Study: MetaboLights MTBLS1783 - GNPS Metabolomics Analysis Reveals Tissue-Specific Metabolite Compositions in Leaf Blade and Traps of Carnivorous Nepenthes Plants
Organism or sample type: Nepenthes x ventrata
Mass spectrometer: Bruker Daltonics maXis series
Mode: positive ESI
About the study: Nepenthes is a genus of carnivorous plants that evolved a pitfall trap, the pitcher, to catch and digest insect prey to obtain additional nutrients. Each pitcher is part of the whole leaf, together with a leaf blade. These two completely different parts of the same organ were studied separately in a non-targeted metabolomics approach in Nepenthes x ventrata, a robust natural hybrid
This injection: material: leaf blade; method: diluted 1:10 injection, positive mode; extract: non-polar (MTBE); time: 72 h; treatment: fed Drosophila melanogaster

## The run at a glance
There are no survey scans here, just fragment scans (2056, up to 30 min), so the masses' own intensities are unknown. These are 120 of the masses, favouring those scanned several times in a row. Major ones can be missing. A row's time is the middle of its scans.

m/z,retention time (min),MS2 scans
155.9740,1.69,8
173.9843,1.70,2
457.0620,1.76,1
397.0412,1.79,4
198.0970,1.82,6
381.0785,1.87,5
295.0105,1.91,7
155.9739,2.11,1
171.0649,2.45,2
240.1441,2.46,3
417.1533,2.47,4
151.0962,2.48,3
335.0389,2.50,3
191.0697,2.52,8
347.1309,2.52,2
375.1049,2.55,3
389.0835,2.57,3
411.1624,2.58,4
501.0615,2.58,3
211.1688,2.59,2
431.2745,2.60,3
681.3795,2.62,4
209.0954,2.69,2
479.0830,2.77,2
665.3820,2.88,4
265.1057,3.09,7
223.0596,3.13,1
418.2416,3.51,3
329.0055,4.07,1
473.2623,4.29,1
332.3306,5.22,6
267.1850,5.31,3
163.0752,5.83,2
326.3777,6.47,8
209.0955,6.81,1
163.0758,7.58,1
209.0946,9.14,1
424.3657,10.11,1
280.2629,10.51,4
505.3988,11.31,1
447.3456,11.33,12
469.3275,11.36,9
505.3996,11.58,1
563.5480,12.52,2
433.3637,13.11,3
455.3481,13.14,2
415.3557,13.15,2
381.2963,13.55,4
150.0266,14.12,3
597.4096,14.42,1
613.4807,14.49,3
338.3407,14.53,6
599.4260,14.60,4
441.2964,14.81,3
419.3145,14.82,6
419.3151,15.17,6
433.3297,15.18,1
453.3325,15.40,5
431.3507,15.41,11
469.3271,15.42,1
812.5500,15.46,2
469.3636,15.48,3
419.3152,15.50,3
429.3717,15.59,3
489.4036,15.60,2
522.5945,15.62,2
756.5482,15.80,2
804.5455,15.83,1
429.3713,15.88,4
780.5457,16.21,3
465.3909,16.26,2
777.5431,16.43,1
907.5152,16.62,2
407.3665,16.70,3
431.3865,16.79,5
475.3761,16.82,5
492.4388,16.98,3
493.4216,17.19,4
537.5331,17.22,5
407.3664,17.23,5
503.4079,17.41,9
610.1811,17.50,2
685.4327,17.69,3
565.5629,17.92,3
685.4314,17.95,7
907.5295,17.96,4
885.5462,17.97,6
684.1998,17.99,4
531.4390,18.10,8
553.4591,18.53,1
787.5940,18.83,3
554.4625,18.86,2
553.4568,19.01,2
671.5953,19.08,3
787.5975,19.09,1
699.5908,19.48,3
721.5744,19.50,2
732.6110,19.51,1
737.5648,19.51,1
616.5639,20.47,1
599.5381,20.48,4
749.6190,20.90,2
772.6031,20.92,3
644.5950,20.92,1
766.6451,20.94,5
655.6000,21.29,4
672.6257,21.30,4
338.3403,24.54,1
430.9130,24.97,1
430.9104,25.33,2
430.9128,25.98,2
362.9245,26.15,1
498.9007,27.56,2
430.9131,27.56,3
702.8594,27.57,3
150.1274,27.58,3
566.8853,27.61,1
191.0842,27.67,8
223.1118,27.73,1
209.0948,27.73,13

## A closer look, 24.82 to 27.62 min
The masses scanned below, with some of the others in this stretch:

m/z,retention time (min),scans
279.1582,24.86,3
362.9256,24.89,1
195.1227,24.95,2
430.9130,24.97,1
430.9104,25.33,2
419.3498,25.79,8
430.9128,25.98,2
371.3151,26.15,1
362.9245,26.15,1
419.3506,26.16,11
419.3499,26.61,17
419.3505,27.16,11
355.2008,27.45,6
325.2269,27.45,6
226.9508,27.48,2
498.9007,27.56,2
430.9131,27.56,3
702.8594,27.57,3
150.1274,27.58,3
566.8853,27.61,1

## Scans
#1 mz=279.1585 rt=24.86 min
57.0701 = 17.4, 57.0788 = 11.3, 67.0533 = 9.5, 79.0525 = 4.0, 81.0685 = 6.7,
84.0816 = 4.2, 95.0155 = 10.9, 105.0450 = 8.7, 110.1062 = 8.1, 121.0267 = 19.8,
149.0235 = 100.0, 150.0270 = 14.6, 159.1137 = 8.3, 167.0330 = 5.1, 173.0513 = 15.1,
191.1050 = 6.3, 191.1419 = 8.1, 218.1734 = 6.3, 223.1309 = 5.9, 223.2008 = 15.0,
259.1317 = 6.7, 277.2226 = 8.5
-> Ion C16H23O4+, likely [M+H]+ of C16H22O4; structure open. Estimated probability 0.94.
Chance of each structure for C16H22O4 [M+H]+:
  Dibutyl phthalate, CCCCOC(=O)c1ccccc1C(=O)OCCCC (0.29)
  Diisobutyl phthalate, CC(C)COC(=O)c1ccccc1C(=O)OCC(C)C (0.15)
  Butyl isobutyl phthalate, CCCCOC(=O)c1ccccc1C(=O)OCC(C)C (0.04)
  Octyl hydrogen phthalate, CCCCCCCCOC(=O)c1ccccc1C(=O)O (0.04)
  something else (0.48)
Annotated peaks:
  m/z 57.0701 C4H9+
  m/z 67.0533 C5H7+
  m/z 149.0235 C8H5O3+
  m/z 167.0330 C8H7O4+
  m/z 191.1419 C13H19O+

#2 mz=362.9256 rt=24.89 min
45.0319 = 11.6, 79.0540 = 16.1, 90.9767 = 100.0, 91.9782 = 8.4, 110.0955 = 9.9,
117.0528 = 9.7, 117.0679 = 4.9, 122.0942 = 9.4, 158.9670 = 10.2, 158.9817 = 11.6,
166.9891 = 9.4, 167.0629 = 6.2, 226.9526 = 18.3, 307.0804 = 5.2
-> Fragments with one fitting formula: 110.0955 C7H12N+, 79.0540 C6H7+.

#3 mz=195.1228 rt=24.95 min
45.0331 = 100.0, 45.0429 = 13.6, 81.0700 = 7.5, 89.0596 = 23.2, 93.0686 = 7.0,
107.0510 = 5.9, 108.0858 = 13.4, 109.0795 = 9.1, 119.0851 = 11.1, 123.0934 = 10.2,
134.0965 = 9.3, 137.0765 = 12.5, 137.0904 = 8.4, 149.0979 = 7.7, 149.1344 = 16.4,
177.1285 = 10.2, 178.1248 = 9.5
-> Ion C8H19O5+, likely [M+H]+ of C8H18O5; structure open. Estimated probability 0.75.
Annotated peaks:
  m/z 45.0331 C2H5O+
  m/z 81.0700 C6H9+
  m/z 89.0596 C4H9O2+

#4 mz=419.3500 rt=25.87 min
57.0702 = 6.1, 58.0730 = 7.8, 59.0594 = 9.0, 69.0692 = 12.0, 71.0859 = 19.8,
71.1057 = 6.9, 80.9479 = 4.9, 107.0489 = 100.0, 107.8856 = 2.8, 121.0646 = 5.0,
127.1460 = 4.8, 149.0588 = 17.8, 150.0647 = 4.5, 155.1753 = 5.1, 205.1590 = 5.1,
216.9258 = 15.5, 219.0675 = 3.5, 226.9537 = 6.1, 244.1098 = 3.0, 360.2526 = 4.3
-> Ion C27H47O3+, likely [M+H]+ of C27H46O3; structure open. Estimated probability 0.94.
Chance of each structure for C27H46O3 [M+H]+:
  octadecyl 3-(4-hydroxyphenyl)propanoate, CCCCCCCCCCCCCCCCCCOC(=O)CCc1ccc(O)cc1 (0.20)
  octadecyl 3-(2-hydroxyphenyl)propanoate, CCCCCCCCCCCCCCCCCCOC(=O)CCc1ccccc1O (0.12)
  decyl 3-(3,5-ditert-butyl-4-hydroxyphenyl)propanoate, CCCCCCCCCCOC(=O)CCc1cc(C(C)(C)C)c(O)c(C(C)(C)C)c1 (0.04)
  3-(4-octadecoxyphenyl)propanoic acid, CCCCCCCCCCCCCCCCCCOc1ccc(CCC(=O)O)cc1 (0.03)
  something else (0.61)
Annotated peaks:
  m/z 57.0702 C4H9+
  m/z 69.0692 C5H9+
  m/z 71.0859 C5H11+
  m/z 107.0489 C7H7O+
  m/z 121.0646 C8H9O+
  m/z 149.0588 C9H9O2+
  m/z 205.1590 C14H21O+

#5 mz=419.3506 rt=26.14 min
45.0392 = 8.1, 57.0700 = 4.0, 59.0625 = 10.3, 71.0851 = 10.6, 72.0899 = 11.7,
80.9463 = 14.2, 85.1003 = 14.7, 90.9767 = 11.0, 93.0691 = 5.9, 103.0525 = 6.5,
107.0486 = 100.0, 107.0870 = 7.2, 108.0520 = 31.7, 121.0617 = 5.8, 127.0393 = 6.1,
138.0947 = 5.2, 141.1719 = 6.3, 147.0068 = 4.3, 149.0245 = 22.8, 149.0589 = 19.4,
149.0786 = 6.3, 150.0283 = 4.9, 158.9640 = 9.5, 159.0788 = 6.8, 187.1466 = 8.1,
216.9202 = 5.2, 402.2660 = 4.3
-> Ion C27H47O3+, likely [M+H]+ of C27H46O3; structure open. Estimated probability 0.93.
Chance of each structure for C27H46O3 [M+H]+:
  octadecyl 3-(4-hydroxyphenyl)propanoate, CCCCCCCCCCCCCCCCCCOC(=O)CCc1ccc(O)cc1 (0.18)
  decyl 3-(3,5-ditert-butyl-4-hydroxyphenyl)propanoate, CCCCCCCCCCOC(=O)CCc1cc(C(C)(C)C)c(O)c(C(C)(C)C)c1 (0.03)
  something else (0.79)
Annotated peaks:
  m/z 71.0851 C5H11+
  m/z 85.1003 C6H13+
  m/z 93.0691 C7H9+
  m/z 107.0486 C7H7O+
  m/z 127.0393 C6H7O3+
  m/z 149.0589 C9H9O2+

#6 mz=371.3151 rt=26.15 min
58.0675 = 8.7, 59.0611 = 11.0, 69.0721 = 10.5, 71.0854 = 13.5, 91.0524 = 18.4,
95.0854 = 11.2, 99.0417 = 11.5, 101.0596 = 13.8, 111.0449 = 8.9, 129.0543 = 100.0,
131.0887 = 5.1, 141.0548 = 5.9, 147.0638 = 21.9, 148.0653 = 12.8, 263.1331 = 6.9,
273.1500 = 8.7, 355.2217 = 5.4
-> Composition C22H43O4+; not identified further. Estimated probability 0.99.
Annotated peaks:
  m/z 71.0854 C5H11+
  m/z 95.0854 C7H11+
  m/z 101.0596 C5H9O2+
  m/z 129.0543 C6H9O3+
  m/z 141.0548 C7H9O3+

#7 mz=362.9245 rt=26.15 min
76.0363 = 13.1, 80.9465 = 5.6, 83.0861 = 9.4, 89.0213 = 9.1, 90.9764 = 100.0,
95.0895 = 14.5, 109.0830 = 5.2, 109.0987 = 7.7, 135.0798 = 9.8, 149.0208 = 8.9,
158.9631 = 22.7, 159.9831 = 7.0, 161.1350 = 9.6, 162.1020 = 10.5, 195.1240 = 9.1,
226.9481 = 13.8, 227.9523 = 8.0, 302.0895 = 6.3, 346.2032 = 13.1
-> Fragments with one fitting formula: 162.1020 C9H12N3+, 83.0861 C6H11+.

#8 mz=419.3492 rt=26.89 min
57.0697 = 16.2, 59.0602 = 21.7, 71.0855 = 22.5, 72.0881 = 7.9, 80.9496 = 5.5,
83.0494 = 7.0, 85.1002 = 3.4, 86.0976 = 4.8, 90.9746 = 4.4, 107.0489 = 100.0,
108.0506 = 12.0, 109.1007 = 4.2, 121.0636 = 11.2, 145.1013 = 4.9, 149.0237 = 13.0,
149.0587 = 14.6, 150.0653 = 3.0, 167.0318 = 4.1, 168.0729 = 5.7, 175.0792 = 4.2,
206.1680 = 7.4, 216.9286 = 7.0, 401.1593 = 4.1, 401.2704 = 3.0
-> Ion C27H47O3+, likely [M+H]+ of C27H46O3; structure open. Estimated probability 0.97.
Chance of each structure for C27H46O3 [M+H]+:
  octadecyl 3-(4-hydroxyphenyl)propanoate, CCCCCCCCCCCCCCCCCCOC(=O)CCc1ccc(O)cc1 (0.24)
  something else (0.76)
Annotated peaks:
  m/z 57.0697 C4H9+
  m/z 71.0855 C5H11+
  m/z 83.0494 C5H7O+
  m/z 107.0489 C7H7O+
  m/z 109.1007 C8H13+
  m/z 121.0636 C8H9O+
  m/z 145.1013 C11H13+
  m/z 149.0587 C9H9O2+

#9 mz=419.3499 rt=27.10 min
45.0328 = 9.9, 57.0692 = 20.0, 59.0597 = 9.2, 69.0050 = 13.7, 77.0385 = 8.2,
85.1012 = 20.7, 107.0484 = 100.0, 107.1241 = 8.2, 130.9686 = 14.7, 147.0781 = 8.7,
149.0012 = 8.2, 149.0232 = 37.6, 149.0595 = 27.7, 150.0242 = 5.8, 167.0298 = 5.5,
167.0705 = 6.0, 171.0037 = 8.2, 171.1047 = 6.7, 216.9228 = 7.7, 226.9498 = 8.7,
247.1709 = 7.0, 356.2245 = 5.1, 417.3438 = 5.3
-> Ion C27H47O3+, likely [M+H]+ of C27H46O3; structure open. Estimated probability 0.93.
Chance of each structure for C27H46O3 [M+H]+:
  octadecyl 3-(4-hydroxyphenyl)propanoate, CCCCCCCCCCCCCCCCCCOC(=O)CCc1ccc(O)cc1 (0.34)
  3-(4-octadecoxyphenyl)propanoic acid, CCCCCCCCCCCCCCCCCCOc1ccc(CCC(=O)O)cc1 (0.04)
  something else (0.62)
Annotated peaks:
  m/z 45.0328 C2H5O+
  m/z 57.0692 C4H9+
  m/z 77.0385 C6H5+
  m/z 85.1012 C6H13+
  m/z 107.0484 C7H7O+
  m/z 149.0595 C9H9O2+
  m/z 167.0705 C9H11O3+

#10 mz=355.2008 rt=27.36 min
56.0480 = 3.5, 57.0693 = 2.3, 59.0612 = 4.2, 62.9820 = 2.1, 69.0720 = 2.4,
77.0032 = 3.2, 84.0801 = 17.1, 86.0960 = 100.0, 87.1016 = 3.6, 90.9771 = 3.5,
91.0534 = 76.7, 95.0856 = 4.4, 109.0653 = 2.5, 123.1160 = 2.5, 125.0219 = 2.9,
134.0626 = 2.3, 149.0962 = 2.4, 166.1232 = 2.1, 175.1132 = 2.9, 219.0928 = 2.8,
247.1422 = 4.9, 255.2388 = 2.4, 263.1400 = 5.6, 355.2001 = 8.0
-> Composition C21H27N2O3+; not identified further. This scan alone may not settle the call. Estimated probability 0.93.
Annotated peaks:
  m/z 59.0612 C2H7N2+
  m/z 84.0801 C5H10N+
  m/z 86.0960 C5H12N+
  m/z 91.0534 C7H7+
  m/z 95.0856 C7H11+
  m/z 355.2001 precursor

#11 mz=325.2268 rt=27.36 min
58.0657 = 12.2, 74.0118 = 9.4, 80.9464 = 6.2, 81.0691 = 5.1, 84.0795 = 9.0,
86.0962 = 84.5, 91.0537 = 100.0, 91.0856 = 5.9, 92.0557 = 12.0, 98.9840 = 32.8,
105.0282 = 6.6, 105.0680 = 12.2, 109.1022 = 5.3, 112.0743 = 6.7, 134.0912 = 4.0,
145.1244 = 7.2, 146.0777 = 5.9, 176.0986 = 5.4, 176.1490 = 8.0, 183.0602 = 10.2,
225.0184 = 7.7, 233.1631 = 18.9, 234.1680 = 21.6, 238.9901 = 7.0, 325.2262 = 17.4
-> Likely Denatonium, CC[N+](CC)(CC(=O)Nc1c(C)cccc1C)Cc1ccccc1 (C21H29N2O, [M]+). Estimated probability 0.83. Likely class: Carboxylic acids and derivatives. This scan alone may not settle the call.
Chance of each structure for C21H29N2O [M]+:
  Denatonium, CC[N+](CC)(CC(=O)Nc1c(C)cccc1C)Cc1ccccc1 (0.83)
  something else (0.17)
Annotated peaks:
  m/z 58.0657 C3H8N+
  m/z 81.0691 C6H9+
  m/z 86.0962 C5H12N+
  m/z 91.0537 C7H7+ benzyl/tropylium
  m/z 91.0856 C3H11N2O+
  m/z 325.2262 precursor

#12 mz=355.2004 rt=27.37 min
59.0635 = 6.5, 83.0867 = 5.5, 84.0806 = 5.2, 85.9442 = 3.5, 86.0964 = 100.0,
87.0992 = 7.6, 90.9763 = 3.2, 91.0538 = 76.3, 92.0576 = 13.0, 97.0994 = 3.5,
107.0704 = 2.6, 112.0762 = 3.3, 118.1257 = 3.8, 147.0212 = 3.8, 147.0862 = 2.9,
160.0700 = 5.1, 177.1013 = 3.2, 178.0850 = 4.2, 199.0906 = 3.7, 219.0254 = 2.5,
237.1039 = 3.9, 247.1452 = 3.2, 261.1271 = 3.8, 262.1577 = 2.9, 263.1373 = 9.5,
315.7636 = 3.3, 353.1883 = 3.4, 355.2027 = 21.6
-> Composition C21H27N2O3+; not identified further. This scan alone may not settle the call. Estimated probability 0.93.
Annotated peaks:
  m/z 84.0806 C5H10N+
  m/z 86.0964 C5H12N+
  m/z 91.0538 C7H7+
  m/z 178.0850 C10H12NO2+
  m/z 263.1373 C14H19N2O3+
  m/z 355.2027 precursor

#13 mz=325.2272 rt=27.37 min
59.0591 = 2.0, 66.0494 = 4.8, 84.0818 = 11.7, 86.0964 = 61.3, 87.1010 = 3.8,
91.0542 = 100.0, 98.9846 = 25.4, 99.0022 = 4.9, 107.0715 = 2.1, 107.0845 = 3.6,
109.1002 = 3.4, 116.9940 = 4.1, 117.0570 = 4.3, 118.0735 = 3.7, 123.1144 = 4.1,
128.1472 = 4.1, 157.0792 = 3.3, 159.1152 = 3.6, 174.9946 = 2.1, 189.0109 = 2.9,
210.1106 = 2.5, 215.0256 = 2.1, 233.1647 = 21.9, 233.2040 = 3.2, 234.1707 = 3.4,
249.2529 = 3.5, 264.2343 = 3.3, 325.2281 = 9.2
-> Likely Denatonium, CC[N+](CC)(CC(=O)Nc1c(C)cccc1C)Cc1ccccc1 (C21H29N2O, [M]+). Estimated probability 0.84. Likely class: Carboxylic acids and derivatives. This scan alone may not settle the call.
Chance of each structure for C21H29N2O [M]+:
  Denatonium, CC[N+](CC)(CC(=O)Nc1c(C)cccc1C)Cc1ccccc1 (0.84)
  something else (0.16)
Annotated peaks:
  m/z 86.0964 C5H12N+
  m/z 91.0542 C7H7+ benzyl/tropylium
  m/z 233.1647 C14H21N2O+
  m/z 325.2281 precursor

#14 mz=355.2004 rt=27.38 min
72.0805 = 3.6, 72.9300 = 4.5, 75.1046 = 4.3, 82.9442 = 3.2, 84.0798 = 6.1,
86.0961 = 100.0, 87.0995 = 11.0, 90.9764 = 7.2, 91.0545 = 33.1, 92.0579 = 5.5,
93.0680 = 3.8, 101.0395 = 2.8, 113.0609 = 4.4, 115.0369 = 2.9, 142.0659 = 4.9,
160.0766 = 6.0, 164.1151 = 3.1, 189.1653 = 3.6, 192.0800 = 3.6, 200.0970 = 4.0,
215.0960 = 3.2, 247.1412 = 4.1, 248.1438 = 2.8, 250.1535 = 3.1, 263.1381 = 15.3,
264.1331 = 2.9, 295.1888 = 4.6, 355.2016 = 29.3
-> Composition C21H27N2O3+; not identified further. This scan alone may not settle the call. Estimated probability 0.93.
Annotated peaks:
  m/z 84.0798 C5H10N+
  m/z 86.0961 C5H12N+
  m/z 91.0545 C7H7+
  m/z 263.1381 C14H19N2O3+
  m/z 355.2016 precursor

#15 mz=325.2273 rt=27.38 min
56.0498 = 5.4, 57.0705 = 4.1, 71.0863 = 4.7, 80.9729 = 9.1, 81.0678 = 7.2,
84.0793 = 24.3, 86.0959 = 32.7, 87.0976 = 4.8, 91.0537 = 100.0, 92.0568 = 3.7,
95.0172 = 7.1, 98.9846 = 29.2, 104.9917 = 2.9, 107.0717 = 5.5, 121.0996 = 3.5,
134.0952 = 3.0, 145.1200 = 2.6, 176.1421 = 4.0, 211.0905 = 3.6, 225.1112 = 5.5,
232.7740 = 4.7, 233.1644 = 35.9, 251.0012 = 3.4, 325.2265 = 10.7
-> Likely Denatonium, CC[N+](CC)(CC(=O)Nc1c(C)cccc1C)Cc1ccccc1 (C21H29N2O, [M]+). This scan alone may not settle the call. Estimated probability 0.79.
Chance of each structure for C21H29N2O [M]+:
  Denatonium, CC[N+](CC)(CC(=O)Nc1c(C)cccc1C)Cc1ccccc1 (0.79)
  something else (0.21)
Annotated peaks:
  m/z 56.0498 C3H6N+
  m/z 57.0705 C4H9+
  m/z 71.0863 C5H11+
  m/z 86.0959 C5H12N+
  m/z 91.0537 C7H7+ benzyl/tropylium
  m/z 233.1644 C14H21N2O+
  m/z 325.2265 precursor

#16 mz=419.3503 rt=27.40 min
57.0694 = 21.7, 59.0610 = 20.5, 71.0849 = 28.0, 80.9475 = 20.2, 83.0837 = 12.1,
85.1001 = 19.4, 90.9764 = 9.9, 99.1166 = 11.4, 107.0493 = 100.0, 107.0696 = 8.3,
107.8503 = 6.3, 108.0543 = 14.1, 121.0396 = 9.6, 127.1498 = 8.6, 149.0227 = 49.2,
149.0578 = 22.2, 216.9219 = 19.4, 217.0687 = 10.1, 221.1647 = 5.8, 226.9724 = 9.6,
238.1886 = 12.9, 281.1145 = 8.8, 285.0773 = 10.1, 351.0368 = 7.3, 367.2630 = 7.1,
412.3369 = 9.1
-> Composition C27H47O3+; not identified further. This scan alone may not settle the call.

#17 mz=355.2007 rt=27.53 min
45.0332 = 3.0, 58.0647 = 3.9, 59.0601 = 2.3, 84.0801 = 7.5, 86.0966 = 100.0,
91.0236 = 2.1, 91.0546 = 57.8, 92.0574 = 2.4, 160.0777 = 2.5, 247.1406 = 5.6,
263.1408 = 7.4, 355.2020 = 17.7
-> Composition C21H27N2O3+; not identified further. This scan alone may not settle the call. Estimated probability 0.93.
Annotated peaks:
  m/z 84.0801 C5H10N+
  m/z 86.0966 C5H12N+
  m/z 91.0546 C7H7+
  m/z 355.2020 precursor

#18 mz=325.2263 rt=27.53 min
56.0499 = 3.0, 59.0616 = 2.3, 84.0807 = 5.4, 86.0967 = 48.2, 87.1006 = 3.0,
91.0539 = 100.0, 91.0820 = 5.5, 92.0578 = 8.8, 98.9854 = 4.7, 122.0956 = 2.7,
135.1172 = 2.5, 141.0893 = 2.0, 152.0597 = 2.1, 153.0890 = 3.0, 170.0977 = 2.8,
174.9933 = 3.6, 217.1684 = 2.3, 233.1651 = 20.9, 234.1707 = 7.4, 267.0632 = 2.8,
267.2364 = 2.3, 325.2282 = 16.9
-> Formula C21H29N2O, ion [M]+. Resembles Denatonium (CC[N+](CC)(CC(=O)Nc1c(C)cccc1C)Cc1ccccc1) but not peak for peak; possibly an isomer.
Annotated peaks:
  m/z 56.0499 C3H6N+
  m/z 84.0807 C5H10N+
  m/z 86.0967 C5H12N+
  m/z 91.0539 C7H7+
  m/z 233.1651 C14H21N2O+
  m/z 325.2282 precursor

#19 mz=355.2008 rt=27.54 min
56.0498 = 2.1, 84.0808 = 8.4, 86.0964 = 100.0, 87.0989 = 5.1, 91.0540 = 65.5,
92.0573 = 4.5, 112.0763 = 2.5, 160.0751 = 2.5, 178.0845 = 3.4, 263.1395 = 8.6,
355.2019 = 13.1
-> Composition C21H27N2O3+; not identified further. This scan alone may not settle the call. Estimated probability 0.93.
Annotated peaks:
  m/z 84.0808 C5H10N+
  m/z 86.0964 C5H12N+
  m/z 91.0540 C7H7+
  m/z 263.1395 C14H19N2O3+
  m/z 355.2019 precursor

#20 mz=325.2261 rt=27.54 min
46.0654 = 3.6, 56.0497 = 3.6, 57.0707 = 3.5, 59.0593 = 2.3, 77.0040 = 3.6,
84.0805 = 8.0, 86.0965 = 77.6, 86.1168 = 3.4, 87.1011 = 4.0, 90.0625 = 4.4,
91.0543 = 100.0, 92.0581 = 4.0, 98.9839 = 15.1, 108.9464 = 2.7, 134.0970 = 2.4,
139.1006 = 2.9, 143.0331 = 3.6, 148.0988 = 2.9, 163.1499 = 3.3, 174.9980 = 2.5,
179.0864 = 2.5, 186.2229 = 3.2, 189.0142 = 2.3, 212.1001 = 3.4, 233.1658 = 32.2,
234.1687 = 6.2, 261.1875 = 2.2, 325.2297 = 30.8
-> Likely Denatonium, CC[N+](CC)(CC(=O)Nc1c(C)cccc1C)Cc1ccccc1 (C21H29N2O, [M]+). Estimated probability 0.88.
Chance of each structure for C21H29N2O [M]+:
  Denatonium, CC[N+](CC)(CC(=O)Nc1c(C)cccc1C)Cc1ccccc1 (0.88)
  something else (0.12)
Annotated peaks:
  m/z 84.0805 C5H10N+
  m/z 86.0965 C5H12N+
  m/z 91.0543 C7H7+ benzyl/tropylium
  m/z 325.2297 precursor

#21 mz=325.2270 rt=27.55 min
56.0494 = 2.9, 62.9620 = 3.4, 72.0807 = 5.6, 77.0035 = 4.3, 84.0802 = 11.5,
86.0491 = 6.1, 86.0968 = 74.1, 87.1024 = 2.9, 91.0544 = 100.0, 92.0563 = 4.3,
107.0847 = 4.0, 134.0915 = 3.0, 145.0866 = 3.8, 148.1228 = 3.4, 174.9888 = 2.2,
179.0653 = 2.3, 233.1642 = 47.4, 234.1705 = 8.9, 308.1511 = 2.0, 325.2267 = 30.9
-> [M]+ of Denatonium (C21H29N2O); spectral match. CC[N+](CC)(CC(=O)Nc1c(C)cccc1C)Cc1ccccc1.
Annotated peaks:
  m/z 56.0494 C3H6N+
  m/z 84.0802 C5H10N+
  m/z 86.0968 C5H12N+
  m/z 91.0544 C7H7+ benzyl/tropylium
  m/z 233.1642 C14H21N2O+
  m/z 325.2267 precursor

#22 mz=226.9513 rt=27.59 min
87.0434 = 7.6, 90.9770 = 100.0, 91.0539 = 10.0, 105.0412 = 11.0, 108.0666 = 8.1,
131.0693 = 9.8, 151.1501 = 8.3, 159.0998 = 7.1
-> Not annotated.

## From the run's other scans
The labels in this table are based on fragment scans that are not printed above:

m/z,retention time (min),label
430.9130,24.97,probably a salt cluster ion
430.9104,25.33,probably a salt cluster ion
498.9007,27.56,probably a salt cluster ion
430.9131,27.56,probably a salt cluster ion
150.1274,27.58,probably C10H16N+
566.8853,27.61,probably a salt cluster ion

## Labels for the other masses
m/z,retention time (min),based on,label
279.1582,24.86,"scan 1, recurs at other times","probably C16H22O4 [M+H]+ (perhaps background, or a peak's tail)"
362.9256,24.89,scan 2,not assigned
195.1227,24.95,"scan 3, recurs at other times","probably C8H18O5 [M+H]+ (perhaps background, or a peak's tail)"
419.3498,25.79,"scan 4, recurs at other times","probably C27H46O3 [M+H]+ (perhaps background, or a peak's tail)"
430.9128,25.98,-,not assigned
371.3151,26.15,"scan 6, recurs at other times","C22H43O4+ (perhaps background, or a peak's tail)"
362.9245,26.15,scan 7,not assigned
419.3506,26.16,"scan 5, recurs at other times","probably C27H46O3 [M+H]+ (perhaps background, or a peak's tail)"
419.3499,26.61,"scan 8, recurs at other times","probably C27H46O3 [M+H]+ (perhaps background, or a peak's tail)"
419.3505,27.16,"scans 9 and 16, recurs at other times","probably C27H46O3 [M+H]+ (perhaps background, or a peak's tail)"
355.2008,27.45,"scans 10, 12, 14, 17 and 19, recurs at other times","probably C21H27N2O3+ (perhaps background, or a peak's tail)"
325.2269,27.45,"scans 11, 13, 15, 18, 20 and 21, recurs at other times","likely Denatonium, C21H29N2O [M]+, usually a lab contaminant (perhaps background, or a peak's tail)"
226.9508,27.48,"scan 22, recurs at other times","not assigned (perhaps background, or a peak's tail)"
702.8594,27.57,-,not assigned